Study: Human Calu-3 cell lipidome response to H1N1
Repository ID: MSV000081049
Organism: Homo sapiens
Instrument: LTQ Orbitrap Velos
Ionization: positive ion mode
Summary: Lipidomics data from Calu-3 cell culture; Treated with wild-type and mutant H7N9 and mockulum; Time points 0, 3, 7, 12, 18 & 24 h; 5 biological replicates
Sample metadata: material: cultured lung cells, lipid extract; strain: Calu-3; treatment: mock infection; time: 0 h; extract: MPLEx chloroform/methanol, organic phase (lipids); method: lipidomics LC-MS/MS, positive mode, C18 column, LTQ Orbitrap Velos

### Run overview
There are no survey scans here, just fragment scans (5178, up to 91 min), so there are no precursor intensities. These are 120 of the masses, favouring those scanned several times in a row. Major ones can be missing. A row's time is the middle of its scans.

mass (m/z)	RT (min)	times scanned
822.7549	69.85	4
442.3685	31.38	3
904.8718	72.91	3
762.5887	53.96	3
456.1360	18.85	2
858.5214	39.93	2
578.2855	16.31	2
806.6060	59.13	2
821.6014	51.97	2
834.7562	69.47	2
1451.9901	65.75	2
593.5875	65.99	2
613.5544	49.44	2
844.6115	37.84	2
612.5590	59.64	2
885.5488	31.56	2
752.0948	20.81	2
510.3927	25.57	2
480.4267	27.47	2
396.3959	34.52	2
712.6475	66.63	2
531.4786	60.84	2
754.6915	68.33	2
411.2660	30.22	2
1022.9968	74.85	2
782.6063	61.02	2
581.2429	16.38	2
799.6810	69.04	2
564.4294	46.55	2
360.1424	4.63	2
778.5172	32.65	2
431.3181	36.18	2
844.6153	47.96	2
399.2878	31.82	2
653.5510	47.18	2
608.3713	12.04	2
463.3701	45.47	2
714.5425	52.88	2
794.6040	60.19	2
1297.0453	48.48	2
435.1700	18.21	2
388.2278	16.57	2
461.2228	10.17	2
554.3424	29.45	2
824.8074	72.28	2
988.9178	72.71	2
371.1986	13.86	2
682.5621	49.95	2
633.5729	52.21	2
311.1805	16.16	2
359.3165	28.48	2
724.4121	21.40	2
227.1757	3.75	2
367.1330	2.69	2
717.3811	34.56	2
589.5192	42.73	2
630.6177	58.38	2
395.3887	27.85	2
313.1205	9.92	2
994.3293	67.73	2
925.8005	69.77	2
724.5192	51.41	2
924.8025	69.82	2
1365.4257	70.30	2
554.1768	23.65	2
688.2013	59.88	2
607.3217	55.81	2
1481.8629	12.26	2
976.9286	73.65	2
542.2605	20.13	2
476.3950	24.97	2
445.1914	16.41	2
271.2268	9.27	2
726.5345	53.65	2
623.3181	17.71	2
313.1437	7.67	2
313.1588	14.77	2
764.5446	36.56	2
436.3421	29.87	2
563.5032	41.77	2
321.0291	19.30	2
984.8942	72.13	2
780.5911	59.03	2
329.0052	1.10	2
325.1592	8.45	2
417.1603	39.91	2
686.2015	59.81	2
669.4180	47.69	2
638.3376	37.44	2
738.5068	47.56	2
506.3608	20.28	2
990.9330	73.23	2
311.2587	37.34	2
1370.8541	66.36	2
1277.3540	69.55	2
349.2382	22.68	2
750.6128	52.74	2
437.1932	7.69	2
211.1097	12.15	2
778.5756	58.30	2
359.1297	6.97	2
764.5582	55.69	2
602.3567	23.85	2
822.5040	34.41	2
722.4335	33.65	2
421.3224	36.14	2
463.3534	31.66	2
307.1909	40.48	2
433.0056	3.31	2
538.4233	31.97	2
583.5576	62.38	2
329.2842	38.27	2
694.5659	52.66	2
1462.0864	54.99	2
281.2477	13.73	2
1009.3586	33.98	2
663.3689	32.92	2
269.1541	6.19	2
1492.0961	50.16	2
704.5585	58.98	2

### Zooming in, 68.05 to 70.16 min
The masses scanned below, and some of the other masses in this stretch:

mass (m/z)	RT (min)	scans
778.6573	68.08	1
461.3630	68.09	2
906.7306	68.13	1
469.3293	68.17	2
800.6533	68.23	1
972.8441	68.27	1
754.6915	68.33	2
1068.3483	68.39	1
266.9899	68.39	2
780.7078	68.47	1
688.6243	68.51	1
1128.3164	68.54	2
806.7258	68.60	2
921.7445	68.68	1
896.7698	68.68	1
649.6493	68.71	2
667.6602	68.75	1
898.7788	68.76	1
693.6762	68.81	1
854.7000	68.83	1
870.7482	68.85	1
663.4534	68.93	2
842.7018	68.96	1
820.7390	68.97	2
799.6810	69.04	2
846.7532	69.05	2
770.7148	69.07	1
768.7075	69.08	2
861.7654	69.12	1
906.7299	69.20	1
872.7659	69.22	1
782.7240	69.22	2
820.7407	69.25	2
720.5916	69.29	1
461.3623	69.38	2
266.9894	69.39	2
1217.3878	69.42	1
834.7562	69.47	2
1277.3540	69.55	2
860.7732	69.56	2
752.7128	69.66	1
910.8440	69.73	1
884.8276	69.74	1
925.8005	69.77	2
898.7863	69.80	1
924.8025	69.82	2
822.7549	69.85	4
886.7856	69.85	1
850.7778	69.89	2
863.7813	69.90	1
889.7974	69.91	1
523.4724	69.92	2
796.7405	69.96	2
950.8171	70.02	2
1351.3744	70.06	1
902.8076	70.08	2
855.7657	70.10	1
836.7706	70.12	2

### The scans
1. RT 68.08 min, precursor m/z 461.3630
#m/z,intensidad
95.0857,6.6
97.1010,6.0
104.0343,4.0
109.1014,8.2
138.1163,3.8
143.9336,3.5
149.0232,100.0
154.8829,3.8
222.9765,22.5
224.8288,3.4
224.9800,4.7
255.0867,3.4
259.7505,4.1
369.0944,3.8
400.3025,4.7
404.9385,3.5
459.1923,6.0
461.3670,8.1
Fragments with one fitting formula: 109.1014 C8H13+, 97.1010 C7H13+, 95.0857 C7H11+. Formula candidates: C29H49O4+, score 0.30. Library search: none.

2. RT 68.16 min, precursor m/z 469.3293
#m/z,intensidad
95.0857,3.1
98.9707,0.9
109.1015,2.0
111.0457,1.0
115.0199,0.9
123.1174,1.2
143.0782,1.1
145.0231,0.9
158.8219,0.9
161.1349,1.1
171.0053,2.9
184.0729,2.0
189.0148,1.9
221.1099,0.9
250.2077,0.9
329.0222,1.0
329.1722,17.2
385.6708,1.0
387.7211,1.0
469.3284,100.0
Likely formula C28H46O4 ([M+Na]+, ion C28H46NaO4+). Class: Benzene and substituted derivatives.
Peak assignments:
- 469.3284 C28H46NaO4+ precursor
- 329.1722 C18H26NaO4+
- 123.1174 C9H15+
- 109.1015 C8H13+
- 95.0857 C7H11+
Structure candidates for C28H46O4 [M+Na]+, most likely first:
- 0.06 bis(5-methyl-2-propan-2-ylhexyl) benzene-1,2-dicarboxylate, CC(C)CCC(COC(=O)c1ccccc1C(=O)OCC(CCC(C)C)C(C)C)C(C)C
- 0.06 Didecyl phthalate, CCCCCCCCCCOC(=O)c1ccccc1C(=O)OCCCCCCCCCC
- 0.06 bis(2-propylheptyl) benzene-1,2-dicarboxylate, CCCCCC(CCC)COC(=O)c1ccccc1C(=O)OCC(CCC)CCCCC
- 0.05 CCCC(C)CCCCCOC(=O)c1ccccc1C(=O)OCCCCCCCC(C)C
- 0.77 none of these

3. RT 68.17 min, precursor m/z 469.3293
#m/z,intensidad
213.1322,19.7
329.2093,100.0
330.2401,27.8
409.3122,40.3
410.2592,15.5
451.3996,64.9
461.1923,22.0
Best ion formula, uncertain: C28H46NaO4+. This scan alone may not settle the call.

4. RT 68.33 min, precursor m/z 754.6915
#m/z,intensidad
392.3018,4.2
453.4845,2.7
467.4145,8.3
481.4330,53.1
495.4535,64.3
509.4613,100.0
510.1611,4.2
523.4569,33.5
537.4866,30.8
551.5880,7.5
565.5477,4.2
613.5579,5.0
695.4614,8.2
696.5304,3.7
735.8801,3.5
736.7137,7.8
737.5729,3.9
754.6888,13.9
Composition C46H92NO6+; not identified further.

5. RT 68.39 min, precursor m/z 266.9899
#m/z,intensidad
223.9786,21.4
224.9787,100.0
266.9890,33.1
Reads as inorganic or metal-containing ion.

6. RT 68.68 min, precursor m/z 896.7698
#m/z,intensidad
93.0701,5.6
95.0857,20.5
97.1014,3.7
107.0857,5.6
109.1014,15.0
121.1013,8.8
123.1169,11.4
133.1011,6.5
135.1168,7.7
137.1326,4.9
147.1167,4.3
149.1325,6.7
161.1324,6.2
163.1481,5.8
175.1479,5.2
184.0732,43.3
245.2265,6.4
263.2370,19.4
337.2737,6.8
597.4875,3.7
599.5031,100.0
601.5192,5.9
triacylglycerol; TG 54:6; C57H98O6; [M+NH4]+.
Peak assignments:
- 601.5192 C39H69O4+
- 599.5031 C39H67O4+
- 337.2737 C21H37O3+
- 263.2370 C18H31O+
- 245.2265 C18H29+
- 175.1479 C13H19+
- 163.1481 C12H19+
- 161.1324 C12H17+
- 149.1325 C11H17+
- 147.1167 C11H15+
- 137.1326 C10H17+
- 135.1168 C10H15+
- 133.1011 C10H13+
- 123.1169 C9H15+
- 121.1013 C9H13+
- 109.1014 C8H13+
- 107.0857 C8H11+
- 95.0857 C7H11+
- 93.0701 C7H9+

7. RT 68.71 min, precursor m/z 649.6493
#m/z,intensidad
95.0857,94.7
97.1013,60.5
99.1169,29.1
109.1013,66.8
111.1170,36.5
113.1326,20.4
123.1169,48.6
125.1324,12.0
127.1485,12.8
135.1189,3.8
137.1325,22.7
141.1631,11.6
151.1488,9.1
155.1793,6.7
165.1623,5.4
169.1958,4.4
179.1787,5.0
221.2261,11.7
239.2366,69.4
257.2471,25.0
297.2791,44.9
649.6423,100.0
Formula candidates: C43H85O3+, score 0.86. The first would be C43H84O3 as [M+H]+. Under C43H85O3+: fragment formulas: 297.2791 C19H37O2+, 257.2471 C16H33O2+, 239.2366 C16H31O+, 221.2261 C16H29+, 179.1787 C13H23+, 169.1958 C12H25+, 155.1793 C11H23+, 151.1488 C11H19+, 141.1631 C10H21+, 137.1325 C10H17+, 127.1485 C9H19+, 125.1324 C9H17+, 123.1169 C9H15+, 113.1326 C8H17+, 111.1170 C8H15+, 109.1013 C8H13+, 99.1169 C7H15+, 97.1013 C7H13+, 95.0857 C7H11+. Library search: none.

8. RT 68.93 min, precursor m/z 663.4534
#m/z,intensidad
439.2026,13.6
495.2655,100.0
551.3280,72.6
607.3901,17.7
Likely Tris(2,4-di-tert-butylphenyl)phosphate, CC(C)(C)c1ccc(OP(=O)(Oc2ccc(C(C)(C)C)cc2C(C)(C)C)Oc2ccc(C(C)(C)C)cc2C(C)(C)C)c(C(C)(C)C)c1 (C42H63O4P, [M+H]+). Class: Organic phosphoric acids and derivatives.
Peak assignments:
- 607.3901 C38H56O4P+
- 551.3280 C34H48O4P+
- 495.2655 C30H40O4P+
- 439.2026 C26H32O4P+
Structure candidates for C42H63O4P [M+H]+, most likely first:
- 0.80 Tris(2,4-di-tert-butylphenyl)phosphate, CC(C)(C)c1ccc(OP(=O)(Oc2ccc(C(C)(C)C)cc2C(C)(C)C)Oc2ccc(C(C)(C)C)cc2C(C)(C)C)c(C(C)(C)C)c1
- 0.04 tris(3,5-ditert-butylphenyl) phosphate, CC(C)(C)c1cc(OP(=O)(Oc2cc(C(C)(C)C)cc(C(C)(C)C)c2)Oc2cc(C(C)(C)C)cc(C(C)(C)C)c2)cc(C(C)(C)C)c1
- 0.16 none of these

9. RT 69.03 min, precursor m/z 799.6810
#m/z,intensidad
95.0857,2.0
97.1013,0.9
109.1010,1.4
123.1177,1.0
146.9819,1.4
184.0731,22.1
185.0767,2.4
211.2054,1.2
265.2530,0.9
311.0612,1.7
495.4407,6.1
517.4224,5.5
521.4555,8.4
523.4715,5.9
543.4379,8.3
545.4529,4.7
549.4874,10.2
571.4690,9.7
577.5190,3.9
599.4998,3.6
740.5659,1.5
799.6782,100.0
Fragments with one fitting formula: 109.1010 C8H13+, 95.0857 C7H11+. Formula: undetermined. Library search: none.

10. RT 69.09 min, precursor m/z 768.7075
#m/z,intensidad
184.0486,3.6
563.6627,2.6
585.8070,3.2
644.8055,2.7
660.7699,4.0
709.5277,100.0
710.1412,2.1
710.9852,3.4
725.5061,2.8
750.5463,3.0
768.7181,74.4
Composition C47H94NO6+; not identified further. This scan alone may not settle the call. Some main peaks are unassigned, so the spectrum may be mixed.

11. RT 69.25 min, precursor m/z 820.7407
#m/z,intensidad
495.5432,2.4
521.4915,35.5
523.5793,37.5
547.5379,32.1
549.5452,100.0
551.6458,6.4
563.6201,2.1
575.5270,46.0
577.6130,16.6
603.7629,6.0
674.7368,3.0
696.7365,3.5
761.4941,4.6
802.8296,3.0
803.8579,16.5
Best ion formula, uncertain: C51H98NO6+.

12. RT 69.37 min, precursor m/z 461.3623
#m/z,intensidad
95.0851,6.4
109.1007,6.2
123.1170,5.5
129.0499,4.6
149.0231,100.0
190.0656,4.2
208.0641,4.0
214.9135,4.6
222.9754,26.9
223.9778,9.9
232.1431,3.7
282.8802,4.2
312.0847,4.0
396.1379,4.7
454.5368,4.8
Fragments with one fitting formula: 123.1170 C9H15+, 109.1007 C8H13+, 95.0851 C7H11+. Formula candidates: C29H49O4+, score 0.49. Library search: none.

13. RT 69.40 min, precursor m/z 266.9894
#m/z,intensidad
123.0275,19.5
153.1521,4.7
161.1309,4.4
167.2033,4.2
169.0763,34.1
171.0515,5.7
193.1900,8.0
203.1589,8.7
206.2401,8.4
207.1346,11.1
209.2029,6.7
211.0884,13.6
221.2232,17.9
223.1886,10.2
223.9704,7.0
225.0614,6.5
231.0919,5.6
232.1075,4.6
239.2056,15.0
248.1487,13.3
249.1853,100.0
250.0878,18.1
Reads as inorganic or metal-containing ion. This scan alone may not settle the call.

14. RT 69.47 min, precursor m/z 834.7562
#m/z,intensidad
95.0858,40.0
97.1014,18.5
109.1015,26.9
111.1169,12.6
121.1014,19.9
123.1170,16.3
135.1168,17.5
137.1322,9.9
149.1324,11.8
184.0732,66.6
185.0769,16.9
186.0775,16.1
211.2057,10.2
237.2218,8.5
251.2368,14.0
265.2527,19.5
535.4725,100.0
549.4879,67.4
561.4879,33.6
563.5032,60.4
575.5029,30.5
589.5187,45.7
[M+NH4]+ of TG 49:2, C52H96O6 (rule-based lipid annotation).
Peak assignments:
- 589.5187 C38H69O4+
- 575.5029 C37H67O4+
- 563.5032 C36H67O4+
- 561.4879 C36H65O4+
- 549.4879 C35H65O4+
- 535.4725 C34H63O4+
- 265.2527 C18H33O+
- 251.2368 C17H31O+
- 237.2218 C16H29O+
- 211.2057 C14H27O+
- 149.1324 C11H17+
- 137.1322 C10H17+
- 135.1168 C10H15+
- 123.1170 C9H15+
- 121.1014 C9H13+
- 111.1169 C8H15+
- 109.1015 C8H13+
- 97.1014 C7H13+
- 95.0858 C7H11+

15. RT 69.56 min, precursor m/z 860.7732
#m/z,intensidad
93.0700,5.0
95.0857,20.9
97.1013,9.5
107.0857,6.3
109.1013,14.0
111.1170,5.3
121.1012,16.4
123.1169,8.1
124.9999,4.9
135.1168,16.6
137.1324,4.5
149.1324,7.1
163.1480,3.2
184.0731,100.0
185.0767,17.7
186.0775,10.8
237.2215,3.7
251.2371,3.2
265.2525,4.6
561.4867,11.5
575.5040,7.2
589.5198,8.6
Fragments with one fitting formula: 149.1324 C11H17+, 135.1168 C10H15+, 123.1169 C9H15+, 121.1012 C9H13+, 111.1170 C8H15+, 109.1013 C8H13+, 107.0857 C8H11+, 97.1013 C7H13+, 95.0857 C7H11+. Formula: undetermined. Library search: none.

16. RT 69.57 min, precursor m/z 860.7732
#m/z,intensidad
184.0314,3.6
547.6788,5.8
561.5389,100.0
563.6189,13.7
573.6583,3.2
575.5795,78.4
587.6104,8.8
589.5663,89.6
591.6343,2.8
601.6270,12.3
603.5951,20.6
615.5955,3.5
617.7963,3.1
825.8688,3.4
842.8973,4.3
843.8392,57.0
Composition C54H102NO6+; not identified further. This scan alone may not settle the call.

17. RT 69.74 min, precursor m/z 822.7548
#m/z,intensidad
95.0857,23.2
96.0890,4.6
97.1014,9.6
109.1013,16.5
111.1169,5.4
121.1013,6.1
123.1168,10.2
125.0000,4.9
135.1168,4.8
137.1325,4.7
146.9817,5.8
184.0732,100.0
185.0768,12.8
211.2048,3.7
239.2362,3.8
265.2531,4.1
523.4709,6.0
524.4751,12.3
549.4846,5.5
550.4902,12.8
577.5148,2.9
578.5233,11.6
Fragments with one fitting formula: 123.1168 C9H15+, 121.1013 C9H13+, 111.1169 C8H15+, 109.1013 C8H13+, 97.1014 C7H13+, 95.0857 C7H11+. Formula: undetermined. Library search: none.

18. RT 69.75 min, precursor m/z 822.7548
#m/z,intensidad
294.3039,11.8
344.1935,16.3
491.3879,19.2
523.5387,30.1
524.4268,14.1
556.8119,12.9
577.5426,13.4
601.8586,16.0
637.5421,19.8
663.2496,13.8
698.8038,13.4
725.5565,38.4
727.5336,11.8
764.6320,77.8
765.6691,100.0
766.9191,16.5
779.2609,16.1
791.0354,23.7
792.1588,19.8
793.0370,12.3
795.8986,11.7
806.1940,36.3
Best ion formula, uncertain: C51H100NO6+. Some main peaks are unassigned, so the spectrum may be mixed.

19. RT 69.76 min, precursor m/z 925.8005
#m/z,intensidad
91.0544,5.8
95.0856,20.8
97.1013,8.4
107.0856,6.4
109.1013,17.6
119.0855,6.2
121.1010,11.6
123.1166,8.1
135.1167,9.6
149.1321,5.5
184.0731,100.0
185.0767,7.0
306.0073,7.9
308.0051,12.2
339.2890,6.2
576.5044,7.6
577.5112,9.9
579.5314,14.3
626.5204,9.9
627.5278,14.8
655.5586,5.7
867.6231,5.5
Fragments with one fitting formula: 149.1321 C11H17+, 135.1167 C10H15+, 123.1166 C9H15+, 121.1010 C9H13+, 119.0855 C9H11+, 109.1013 C8H13+, 107.0856 C8H11+, 97.1013 C7H13+, 95.0856 C7H11+, 91.0544 C7H7+. Formula: undetermined. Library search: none.

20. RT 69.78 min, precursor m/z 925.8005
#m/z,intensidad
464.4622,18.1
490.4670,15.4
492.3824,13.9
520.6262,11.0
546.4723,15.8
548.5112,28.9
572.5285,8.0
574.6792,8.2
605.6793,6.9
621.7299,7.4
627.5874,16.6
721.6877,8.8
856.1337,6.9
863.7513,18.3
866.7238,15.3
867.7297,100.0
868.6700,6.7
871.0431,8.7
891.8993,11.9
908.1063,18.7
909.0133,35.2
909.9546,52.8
Best ion formula, uncertain: C59H106NO6+. What was isolated is the M+1 isotope of that ion.

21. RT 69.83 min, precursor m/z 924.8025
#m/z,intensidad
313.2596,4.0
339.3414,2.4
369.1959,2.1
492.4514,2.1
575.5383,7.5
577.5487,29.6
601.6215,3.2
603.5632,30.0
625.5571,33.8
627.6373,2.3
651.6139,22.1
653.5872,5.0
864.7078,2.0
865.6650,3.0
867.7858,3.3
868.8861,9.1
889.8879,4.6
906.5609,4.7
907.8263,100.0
Best ion formula, uncertain: C59H106NO6+. Some main peaks are unassigned, so the spectrum may be mixed.

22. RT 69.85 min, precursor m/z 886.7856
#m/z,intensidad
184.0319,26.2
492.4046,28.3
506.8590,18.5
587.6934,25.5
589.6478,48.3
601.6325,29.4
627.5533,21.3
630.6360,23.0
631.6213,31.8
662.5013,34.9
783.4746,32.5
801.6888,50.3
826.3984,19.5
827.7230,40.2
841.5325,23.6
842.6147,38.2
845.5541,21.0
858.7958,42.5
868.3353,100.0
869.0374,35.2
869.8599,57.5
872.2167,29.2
Best ion formula, uncertain: C56H104NO6+.

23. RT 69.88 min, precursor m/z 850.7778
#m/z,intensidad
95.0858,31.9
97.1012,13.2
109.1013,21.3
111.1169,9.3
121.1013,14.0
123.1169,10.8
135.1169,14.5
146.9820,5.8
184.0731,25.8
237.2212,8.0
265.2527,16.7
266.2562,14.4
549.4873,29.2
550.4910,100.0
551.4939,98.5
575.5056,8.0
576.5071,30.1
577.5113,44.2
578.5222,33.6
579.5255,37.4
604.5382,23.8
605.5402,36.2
Composition C53H102NO6+; not identified further. What was isolated is the M+2 isotope of that ion.

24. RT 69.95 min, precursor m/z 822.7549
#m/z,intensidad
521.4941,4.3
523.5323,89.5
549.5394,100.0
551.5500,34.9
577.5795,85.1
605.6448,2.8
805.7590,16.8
Composition C51H100NO6+; not identified further. Class: Glycerolipids. This scan alone may not settle the call.
Peak assignments:
- 521.4941 C34H65O3+

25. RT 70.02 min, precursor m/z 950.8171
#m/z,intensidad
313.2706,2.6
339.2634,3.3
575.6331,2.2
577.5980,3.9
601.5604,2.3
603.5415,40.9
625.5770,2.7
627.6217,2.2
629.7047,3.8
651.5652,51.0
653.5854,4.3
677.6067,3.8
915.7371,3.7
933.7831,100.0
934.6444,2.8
Composition C61H108NO6+; not identified further. This scan alone may not settle the call.

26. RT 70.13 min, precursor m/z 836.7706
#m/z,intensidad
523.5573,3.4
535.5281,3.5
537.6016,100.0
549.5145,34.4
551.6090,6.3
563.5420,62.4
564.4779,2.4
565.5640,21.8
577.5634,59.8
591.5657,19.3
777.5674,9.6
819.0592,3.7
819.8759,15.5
Best ion formula, uncertain: C52H102NO6+.

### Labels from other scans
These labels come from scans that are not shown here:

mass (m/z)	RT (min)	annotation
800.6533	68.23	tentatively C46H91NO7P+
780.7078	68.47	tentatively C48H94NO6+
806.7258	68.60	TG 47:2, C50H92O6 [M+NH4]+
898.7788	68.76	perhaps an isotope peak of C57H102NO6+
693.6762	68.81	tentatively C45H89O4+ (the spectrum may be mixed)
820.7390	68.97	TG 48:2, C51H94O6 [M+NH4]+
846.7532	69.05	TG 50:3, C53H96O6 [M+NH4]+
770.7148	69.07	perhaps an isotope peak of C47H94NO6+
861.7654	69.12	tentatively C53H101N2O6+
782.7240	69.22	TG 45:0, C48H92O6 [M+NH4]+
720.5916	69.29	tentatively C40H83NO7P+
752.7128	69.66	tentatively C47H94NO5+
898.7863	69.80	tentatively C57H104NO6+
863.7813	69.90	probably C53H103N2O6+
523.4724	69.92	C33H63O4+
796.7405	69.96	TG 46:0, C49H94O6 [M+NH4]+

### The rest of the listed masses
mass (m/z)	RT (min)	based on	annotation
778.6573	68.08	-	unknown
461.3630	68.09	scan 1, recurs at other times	unknown (perhaps background, or a peak's tail)
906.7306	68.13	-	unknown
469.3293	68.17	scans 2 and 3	probably C28H46O4 [M+Na]+
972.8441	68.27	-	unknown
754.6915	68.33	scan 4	probably C46H92NO6+
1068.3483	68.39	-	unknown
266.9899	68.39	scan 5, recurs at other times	probably an inorganic or metal-containing ion (perhaps background, or a peak's tail)
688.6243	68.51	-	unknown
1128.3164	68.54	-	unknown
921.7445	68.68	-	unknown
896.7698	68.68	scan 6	TG 54:6, C57H98O6 [M+NH4]+
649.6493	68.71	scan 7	unknown
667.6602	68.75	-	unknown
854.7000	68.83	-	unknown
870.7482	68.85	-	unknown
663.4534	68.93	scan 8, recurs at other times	likely Tris(2,4-di-tert-butylphenyl)phosphate, C42H63O4P [M+H]+, usually a lab contaminant (perhaps background, or a peak's tail)
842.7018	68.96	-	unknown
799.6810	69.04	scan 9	unknown
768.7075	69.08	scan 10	probably C47H94NO6+ (the spectrum may be mixed)
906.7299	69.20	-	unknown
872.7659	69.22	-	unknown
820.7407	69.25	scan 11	tentatively C51H98NO6+
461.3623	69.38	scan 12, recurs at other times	unknown (perhaps background, or a peak's tail)
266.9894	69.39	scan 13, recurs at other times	probably an inorganic or metal-containing ion (perhaps background, or a peak's tail)
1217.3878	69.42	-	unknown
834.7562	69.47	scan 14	TG 49:2, C52H96O6 [M+NH4]+
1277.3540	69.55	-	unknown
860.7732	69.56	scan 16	probably C54H102NO6+
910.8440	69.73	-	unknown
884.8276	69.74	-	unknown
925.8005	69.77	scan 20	perhaps an isotope peak of C59H106NO6+
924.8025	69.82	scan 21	tentatively C59H106NO6+ (the spectrum may be mixed)
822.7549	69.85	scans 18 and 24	tentatively C51H100NO6+ (the spectrum may be mixed)
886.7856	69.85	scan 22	tentatively C56H104NO6+
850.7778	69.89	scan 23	perhaps an isotope peak of C53H102NO6+
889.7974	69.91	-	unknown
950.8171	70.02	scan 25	probably C61H108NO6+
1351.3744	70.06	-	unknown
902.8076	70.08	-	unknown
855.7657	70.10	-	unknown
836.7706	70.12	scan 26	tentatively C52H102NO6+